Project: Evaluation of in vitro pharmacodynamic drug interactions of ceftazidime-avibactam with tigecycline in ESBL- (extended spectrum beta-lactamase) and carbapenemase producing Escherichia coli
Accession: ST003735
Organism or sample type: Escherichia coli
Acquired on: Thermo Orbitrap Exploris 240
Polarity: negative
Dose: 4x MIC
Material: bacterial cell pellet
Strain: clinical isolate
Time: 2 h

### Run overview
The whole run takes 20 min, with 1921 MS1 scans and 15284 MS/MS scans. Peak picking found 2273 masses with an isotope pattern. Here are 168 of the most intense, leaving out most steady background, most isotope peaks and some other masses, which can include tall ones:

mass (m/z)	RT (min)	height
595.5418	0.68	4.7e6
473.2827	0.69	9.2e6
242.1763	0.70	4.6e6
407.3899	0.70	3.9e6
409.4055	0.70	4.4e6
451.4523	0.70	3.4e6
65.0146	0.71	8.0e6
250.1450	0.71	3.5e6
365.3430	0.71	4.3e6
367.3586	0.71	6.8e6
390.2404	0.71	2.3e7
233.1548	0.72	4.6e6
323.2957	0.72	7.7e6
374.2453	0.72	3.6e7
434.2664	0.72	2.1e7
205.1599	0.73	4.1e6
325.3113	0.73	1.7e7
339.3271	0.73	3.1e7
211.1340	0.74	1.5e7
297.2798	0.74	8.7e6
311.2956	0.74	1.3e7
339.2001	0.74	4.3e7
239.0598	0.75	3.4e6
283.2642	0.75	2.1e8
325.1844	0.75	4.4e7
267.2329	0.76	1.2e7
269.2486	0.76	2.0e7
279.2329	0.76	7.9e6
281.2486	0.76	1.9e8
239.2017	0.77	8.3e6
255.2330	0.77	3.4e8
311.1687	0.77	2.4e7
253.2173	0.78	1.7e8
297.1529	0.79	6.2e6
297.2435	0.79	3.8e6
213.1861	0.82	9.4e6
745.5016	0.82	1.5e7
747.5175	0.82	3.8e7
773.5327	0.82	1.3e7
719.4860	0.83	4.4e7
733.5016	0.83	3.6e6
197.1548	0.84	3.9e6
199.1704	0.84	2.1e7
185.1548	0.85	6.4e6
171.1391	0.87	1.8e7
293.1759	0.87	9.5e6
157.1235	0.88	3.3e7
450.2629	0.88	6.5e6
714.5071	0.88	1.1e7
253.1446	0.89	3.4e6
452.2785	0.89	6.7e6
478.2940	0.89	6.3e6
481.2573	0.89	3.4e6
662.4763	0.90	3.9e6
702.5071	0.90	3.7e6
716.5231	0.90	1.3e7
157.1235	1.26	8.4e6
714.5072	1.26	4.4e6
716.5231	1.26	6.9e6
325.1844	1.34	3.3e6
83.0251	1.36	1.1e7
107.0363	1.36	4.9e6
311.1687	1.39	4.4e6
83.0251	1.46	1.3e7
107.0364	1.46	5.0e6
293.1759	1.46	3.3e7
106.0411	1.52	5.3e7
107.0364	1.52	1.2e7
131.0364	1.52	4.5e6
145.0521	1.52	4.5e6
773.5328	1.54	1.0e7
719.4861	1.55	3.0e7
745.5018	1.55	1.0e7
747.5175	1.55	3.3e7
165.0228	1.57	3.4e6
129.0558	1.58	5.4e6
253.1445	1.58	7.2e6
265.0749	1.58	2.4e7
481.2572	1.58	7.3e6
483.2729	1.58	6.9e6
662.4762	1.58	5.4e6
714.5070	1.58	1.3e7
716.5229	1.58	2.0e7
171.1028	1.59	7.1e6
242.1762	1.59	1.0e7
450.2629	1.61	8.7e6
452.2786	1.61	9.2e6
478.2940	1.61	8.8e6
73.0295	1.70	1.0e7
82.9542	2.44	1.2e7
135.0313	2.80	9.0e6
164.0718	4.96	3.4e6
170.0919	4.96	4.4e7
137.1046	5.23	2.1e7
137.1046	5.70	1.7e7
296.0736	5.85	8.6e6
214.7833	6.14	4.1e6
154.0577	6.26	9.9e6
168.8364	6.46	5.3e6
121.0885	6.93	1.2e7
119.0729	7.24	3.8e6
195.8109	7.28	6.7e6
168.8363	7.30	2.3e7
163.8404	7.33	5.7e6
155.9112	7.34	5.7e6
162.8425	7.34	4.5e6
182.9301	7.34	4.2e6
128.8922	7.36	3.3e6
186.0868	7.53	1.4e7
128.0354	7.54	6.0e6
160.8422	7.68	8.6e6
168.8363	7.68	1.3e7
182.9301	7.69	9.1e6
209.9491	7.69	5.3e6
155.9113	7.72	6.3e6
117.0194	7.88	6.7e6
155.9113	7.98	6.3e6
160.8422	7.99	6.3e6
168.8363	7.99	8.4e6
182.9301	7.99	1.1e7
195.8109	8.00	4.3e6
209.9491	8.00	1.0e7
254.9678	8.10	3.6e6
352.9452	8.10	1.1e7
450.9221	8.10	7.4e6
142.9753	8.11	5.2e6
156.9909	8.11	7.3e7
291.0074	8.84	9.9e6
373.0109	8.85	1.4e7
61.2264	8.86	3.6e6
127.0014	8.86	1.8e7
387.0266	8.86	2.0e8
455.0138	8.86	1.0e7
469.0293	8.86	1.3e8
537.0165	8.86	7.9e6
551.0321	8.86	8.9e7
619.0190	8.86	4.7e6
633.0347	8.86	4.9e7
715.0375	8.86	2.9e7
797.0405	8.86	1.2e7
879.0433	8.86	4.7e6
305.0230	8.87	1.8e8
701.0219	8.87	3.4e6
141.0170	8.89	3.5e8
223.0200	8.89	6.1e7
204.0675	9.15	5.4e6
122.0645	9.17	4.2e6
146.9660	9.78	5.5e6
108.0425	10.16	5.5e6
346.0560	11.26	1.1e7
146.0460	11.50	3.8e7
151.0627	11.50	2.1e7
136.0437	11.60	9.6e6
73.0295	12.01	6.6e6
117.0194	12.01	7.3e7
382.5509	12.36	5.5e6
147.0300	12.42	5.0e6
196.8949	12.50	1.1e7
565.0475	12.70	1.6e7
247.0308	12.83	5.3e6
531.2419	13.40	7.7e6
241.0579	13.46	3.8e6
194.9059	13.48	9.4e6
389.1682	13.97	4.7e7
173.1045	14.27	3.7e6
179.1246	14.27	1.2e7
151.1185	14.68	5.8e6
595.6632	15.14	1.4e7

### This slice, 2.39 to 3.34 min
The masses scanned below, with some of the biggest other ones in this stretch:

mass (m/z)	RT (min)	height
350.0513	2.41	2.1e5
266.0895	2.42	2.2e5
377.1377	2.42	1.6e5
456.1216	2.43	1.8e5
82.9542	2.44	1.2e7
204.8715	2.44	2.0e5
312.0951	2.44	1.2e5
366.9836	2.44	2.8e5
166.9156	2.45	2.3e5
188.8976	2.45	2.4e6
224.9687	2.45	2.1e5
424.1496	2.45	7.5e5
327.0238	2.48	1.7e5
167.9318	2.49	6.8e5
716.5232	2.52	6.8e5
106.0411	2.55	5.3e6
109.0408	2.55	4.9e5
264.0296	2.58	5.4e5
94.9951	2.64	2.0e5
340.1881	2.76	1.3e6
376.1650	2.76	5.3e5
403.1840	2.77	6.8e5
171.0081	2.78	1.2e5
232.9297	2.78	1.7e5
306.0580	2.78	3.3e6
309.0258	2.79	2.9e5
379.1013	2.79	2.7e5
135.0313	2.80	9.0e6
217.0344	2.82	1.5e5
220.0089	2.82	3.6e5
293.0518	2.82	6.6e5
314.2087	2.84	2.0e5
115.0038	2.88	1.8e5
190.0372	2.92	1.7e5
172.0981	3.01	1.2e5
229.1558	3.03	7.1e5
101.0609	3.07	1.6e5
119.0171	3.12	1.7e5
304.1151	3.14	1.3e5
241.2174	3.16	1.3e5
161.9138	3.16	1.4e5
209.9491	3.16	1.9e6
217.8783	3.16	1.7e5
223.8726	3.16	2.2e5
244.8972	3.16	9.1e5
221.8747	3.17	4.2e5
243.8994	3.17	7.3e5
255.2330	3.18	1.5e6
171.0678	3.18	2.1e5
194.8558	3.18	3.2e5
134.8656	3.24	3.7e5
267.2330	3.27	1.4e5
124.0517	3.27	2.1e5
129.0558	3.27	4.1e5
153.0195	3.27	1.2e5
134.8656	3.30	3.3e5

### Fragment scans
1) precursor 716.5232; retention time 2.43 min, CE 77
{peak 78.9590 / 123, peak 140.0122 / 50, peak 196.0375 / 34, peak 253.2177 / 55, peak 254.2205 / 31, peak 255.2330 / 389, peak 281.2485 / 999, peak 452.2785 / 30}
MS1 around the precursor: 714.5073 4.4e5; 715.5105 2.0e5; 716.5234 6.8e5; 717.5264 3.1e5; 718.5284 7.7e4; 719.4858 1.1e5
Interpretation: Lipid: PE 16:0_18:1 (C39H76NO8P, [M-H]-).
Peak formulas, by exact mass: 281.2485 C18H33O2- | 255.2330 C16H31O2- | 253.2177 C16H29O2- | 140.0122 C2H7NO4P- | 78.9590 O3P-

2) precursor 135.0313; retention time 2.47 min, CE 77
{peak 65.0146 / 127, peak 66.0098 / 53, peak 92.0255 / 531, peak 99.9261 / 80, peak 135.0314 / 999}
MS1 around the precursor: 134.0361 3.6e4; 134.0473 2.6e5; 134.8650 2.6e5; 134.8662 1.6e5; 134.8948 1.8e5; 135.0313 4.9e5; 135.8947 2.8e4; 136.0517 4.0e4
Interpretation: Composition C5H3N4O-; not identified further. Likely class: Imidazopyrimidines.
Peak formulas, by exact mass: 135.0314 C5H3N4O- precursor | 92.0255 C4H2N3- (HNCO lost) | 65.0146 C3HN2- (C2H2N2O lost)

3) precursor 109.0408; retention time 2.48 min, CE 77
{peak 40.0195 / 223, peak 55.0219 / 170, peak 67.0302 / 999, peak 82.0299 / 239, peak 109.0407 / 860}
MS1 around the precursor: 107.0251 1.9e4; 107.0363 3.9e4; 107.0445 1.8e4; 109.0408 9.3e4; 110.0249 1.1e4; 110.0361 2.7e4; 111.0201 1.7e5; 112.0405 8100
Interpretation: C5H5N2O-; most likely C5H6N2O as [M-H]-. No structure assigned.
Peak formulas, by exact mass: 109.0407 C5H5N2O- precursor | 82.0299 C4H4NO- (HCN lost) | 67.0302 C3H3N2- (C2H2O lost) | 40.0195 C2H2N- (C3H3NO lost)
Candidates for C5H6N2O [M-H]-, with the chance of each: N-(1-cyanoethenyl)acetamide, C=C(C#N)NC(C)=O, p=0.09 | N-[(Z)-2-cyanoethenyl]acetamide, CC(=O)NC=CC#N, p=0.08 | something else, p=0.83

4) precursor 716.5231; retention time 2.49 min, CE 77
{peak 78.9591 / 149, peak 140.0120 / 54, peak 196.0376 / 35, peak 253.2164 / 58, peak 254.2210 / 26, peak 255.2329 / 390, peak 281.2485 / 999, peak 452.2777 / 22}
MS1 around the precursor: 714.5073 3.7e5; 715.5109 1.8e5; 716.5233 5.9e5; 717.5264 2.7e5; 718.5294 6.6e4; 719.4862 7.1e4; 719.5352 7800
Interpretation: PE 16:0_18:1, C39H76NO8P, [M-H]-; phosphatidylethanolamine by its class-specific fragments.
Peak formulas, by exact mass: 281.2485 C18H33O2- | 255.2329 C16H31O2- | 140.0120 C2H7NO4P- | 78.9591 O3P-

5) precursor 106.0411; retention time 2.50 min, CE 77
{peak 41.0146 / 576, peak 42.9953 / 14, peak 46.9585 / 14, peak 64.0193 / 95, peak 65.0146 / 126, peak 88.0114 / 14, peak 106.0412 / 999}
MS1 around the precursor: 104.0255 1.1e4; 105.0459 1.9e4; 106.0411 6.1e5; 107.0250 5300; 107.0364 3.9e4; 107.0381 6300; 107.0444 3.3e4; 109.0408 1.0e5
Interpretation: C5H4N3-; most likely C5H5N3 as [M-H]-. No structure assigned.
Peak formulas, by exact mass: 106.0412 C5H4N3- precursor | 65.0146 C3HN2- (C2H3N lost) | 64.0193 C4H2N- (CH2N2 lost)
Candidates for C5H5N3 [M-H]-, with the chance of each: 5-ethynyl-1H-imidazol-2-amine, C#Cc1cnc(N)[nH]1, p=0.11 | CC(CC#N)=NC#N (in silico), p=0.04 | something else, p=0.85

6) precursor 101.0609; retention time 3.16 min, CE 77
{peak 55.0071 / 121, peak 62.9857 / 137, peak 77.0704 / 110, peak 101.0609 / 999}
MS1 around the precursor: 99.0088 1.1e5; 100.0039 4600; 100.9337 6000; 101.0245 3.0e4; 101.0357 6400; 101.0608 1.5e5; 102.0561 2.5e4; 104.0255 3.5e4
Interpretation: Composition C5H9O2-; not identified further.

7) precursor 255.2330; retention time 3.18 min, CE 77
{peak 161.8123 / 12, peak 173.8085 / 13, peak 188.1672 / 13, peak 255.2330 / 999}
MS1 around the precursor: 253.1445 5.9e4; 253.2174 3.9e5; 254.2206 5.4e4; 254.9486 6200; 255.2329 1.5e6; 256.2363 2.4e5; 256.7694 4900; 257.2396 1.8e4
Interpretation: Composition C16H31O2-; not identified further.

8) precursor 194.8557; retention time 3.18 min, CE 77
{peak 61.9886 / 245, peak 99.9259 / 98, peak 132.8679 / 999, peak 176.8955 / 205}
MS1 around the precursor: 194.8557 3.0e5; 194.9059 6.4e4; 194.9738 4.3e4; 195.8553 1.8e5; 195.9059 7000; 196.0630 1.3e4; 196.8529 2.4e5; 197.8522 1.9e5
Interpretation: Reads as inorganic or metal-containing ion.

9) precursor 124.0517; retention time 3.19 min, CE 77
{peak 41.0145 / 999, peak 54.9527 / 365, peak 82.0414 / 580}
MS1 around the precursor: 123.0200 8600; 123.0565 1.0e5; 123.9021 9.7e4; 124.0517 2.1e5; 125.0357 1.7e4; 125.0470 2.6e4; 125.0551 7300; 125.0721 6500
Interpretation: C5H6N3O-; most likely C5H7N3O as [M-H]-. No structure assigned.
Peak formulas, by exact mass: 82.0414 C3H4N3- (C2H2O lost)

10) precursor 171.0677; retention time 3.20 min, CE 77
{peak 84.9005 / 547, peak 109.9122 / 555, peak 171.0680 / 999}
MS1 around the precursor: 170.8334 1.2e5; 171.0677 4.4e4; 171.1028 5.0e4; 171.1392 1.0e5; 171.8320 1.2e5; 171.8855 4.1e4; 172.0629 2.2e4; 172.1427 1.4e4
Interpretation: Composition C9H7N4-; not identified further. This scan alone may not settle the call. The spectrum may be mixed.

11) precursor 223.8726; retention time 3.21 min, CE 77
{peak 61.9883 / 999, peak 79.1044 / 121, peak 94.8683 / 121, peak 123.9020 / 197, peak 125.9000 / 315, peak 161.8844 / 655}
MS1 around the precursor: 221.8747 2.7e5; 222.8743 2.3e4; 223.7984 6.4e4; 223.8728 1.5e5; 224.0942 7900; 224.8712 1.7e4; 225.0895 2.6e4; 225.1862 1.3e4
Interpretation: Reads as inorganic or metal-containing ion.

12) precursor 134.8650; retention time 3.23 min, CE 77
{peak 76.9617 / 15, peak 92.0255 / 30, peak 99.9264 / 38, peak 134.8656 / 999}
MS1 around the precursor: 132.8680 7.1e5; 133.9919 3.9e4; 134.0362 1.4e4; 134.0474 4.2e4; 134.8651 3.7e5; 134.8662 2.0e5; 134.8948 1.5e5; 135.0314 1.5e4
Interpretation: Reads as inorganic or metal-containing ion. This scan alone may not settle the call.

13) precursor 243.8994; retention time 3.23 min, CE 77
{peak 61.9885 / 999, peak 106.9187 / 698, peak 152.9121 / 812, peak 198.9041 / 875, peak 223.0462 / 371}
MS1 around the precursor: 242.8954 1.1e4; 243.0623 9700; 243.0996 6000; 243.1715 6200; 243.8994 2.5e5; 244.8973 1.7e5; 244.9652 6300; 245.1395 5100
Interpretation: Reads as inorganic or metal-containing ion.

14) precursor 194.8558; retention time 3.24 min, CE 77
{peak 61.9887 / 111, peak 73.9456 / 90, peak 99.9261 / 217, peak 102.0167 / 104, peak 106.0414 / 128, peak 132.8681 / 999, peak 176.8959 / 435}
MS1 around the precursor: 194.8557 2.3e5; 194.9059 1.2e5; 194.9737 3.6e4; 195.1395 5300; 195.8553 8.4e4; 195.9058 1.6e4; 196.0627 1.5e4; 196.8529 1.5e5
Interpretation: Reads as inorganic or metal-containing ion.

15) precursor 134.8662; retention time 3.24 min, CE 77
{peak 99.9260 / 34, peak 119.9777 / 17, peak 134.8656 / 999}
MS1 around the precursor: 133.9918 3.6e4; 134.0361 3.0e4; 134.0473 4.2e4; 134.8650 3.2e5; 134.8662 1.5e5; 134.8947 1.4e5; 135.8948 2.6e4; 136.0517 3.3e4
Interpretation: Reads as inorganic or metal-containing ion. This scan alone may not settle the call. The spectrum may be mixed.

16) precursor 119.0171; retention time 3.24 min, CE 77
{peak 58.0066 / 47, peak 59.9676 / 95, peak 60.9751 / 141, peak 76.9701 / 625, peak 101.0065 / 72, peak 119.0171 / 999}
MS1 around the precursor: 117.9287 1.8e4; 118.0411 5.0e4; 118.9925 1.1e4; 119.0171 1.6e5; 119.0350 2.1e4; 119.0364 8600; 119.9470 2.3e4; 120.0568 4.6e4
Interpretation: Ion formula probably C4H7O2S-. Likely class: Sulfonyls.
Peak formulas, by exact mass: 119.0171 C4H7O2S- precursor | 101.0065 C4H5OS- (H2O lost) | 76.9701 CHO2S- (C3H6 lost) | 60.9751 CHOS- (C3H6O lost)

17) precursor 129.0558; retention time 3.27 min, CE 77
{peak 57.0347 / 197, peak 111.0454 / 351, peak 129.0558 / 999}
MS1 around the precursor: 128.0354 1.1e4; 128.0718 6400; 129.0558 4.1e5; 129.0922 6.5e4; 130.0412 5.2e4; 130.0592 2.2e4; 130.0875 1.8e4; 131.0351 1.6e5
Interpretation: C6H9O3-; most likely C6H10O3 as [M-H]-. No structure assigned. This scan alone may not settle the call.
Peak formulas, by exact mass: 129.0558 C6H9O3- precursor | 111.0454 C6H7O2- (H2O lost) | 57.0347 C3H5O- (C3H4O2 lost)
Candidates for C6H10O3 [M-H]-, with the chance of each: 6-Oxohexanoic acid, O=CCCCCC(=O)O, p=0.25 | 4-keto-n-caproic acid, CCC(=O)CCC(=O)O, p=0.09 | 2-hydroxy-2-methylpentanedial, CC(O)(C=O)CCC=O, p=0.08 | something else, p=0.58

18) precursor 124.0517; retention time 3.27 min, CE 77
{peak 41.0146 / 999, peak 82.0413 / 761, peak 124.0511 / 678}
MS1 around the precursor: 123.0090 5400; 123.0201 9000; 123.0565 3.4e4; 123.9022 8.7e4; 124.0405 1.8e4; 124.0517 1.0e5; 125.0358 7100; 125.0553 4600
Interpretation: C5H6N3O-; most likely C5H7N3O as [M-H]-. No structure assigned. This scan alone may not settle the call. The spectrum may be mixed.
Peak formulas, by exact mass: 124.0511 C5H6N3O- precursor | 82.0413 C3H4N3- (C2H2O lost)

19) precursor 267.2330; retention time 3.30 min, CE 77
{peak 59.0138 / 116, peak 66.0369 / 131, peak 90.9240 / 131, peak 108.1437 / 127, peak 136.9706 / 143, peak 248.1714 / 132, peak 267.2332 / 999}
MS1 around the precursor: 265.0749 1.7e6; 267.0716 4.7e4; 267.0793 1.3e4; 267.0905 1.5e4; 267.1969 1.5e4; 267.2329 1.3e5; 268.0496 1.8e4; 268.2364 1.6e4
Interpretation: Ion formula probably C17H31O2-. This scan alone may not settle the call.

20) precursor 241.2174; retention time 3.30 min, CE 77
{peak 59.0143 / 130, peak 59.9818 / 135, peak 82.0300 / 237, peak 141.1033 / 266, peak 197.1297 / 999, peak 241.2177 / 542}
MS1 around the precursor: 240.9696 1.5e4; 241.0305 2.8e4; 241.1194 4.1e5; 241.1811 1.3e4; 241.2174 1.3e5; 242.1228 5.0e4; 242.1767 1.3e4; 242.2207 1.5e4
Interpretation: Ion formula probably C15H29O2-. Much of the strong signal is not assigned to this ion. The spectrum may be mixed.

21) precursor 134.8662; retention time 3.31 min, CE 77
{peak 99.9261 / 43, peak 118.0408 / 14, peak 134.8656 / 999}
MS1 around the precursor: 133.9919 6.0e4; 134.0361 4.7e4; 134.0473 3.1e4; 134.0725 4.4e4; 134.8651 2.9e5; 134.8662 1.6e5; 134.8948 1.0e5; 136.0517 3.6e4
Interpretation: Reads as inorganic or metal-containing ion. This scan alone may not settle the call. The spectrum may be mixed.

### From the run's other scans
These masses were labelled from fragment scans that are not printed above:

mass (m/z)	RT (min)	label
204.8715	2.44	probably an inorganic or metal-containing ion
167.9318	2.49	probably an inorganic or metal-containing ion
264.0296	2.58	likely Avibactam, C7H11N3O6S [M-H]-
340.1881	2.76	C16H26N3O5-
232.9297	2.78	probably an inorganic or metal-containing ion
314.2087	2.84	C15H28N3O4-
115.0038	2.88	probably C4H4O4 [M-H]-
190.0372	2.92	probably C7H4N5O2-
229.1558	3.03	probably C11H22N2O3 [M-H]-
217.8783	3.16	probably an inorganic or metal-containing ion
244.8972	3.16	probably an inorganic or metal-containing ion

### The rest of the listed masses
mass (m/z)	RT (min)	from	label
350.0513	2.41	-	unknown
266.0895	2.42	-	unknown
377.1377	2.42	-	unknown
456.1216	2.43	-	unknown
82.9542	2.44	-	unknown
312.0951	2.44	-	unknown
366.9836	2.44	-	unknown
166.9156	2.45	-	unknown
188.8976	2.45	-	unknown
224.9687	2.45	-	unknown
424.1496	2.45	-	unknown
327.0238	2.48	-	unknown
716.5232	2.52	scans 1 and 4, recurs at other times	PE 16:0_18:1, C39H76NO8P [M-H]- (perhaps background, or a peak's tail)
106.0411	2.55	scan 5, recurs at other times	probably C5H5N3 [M-H]- (perhaps background, or a peak's tail)
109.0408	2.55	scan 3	probably C5H6N2O [M-H]-
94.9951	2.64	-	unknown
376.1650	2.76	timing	probably [M+Cl]- of the molecule that gives 340.1881 (C16H27N3O5)
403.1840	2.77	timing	probably [M+NO3]- of the molecule that gives 340.1881 (C16H27N3O5)
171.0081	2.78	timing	probably [M+Cl]- of the molecule that gives 135.0313 (C5H4N4O)
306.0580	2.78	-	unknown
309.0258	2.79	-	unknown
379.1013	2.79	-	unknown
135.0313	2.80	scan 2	C5H3N4O-, which with 171.0081, 217.0344 and 293.0518 fits [M-H]- of C5H4N4O
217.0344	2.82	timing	probably [M-H+CH3COONa]- of the molecule that gives 135.0313 (C5H4N4O)
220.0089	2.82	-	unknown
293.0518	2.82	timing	probably [2M+Na-2H]- of the molecule that gives 135.0313 (C5H4N4O)
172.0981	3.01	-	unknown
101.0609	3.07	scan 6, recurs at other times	probably C5H9O2- (perhaps background, or a peak's tail)
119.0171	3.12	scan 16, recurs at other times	tentatively C4H7O2S- (perhaps background, or a peak's tail)
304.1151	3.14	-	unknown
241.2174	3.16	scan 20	tentatively C15H29O2- (the spectrum may be mixed)
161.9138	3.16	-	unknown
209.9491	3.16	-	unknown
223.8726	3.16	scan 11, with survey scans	probably an isotope peak of 221.8747
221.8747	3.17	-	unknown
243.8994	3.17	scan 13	probably an inorganic or metal-containing ion
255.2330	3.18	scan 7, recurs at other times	probably C16H31O2- (perhaps background, or a peak's tail)
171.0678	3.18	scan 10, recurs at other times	probably C9H7N4- (the spectrum may be mixed) (perhaps background, or a peak's tail)
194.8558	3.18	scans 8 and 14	probably an inorganic or metal-containing ion
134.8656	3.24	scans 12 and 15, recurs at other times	probably an inorganic or metal-containing ion (perhaps background, or a peak's tail)
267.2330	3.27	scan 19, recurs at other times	tentatively C17H31O2- (perhaps background, or a peak's tail)
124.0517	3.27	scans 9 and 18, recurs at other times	probably C5H7N3O [M-H]- (perhaps background, or a peak's tail)
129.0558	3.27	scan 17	probably C6H10O3 [M-H]-
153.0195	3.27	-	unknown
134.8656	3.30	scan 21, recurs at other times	probably an inorganic or metal-containing ion (perhaps background, or a peak's tail)

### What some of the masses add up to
- At 2.76 min, 3 masses probably come from one molecule, C16H27N3O5: 340.1881 [M-H]-, 376.1650 [M+Cl]- and 403.1840 [M+NO3]-.
- At 2.80 min, 4 masses probably come from one molecule, C5H4N4O: 135.0313 [M-H]-, 171.0081 [M+Cl]-, 217.0344 [M-H+CH3COONa]- and 293.0518 [2M+Na-2H]-.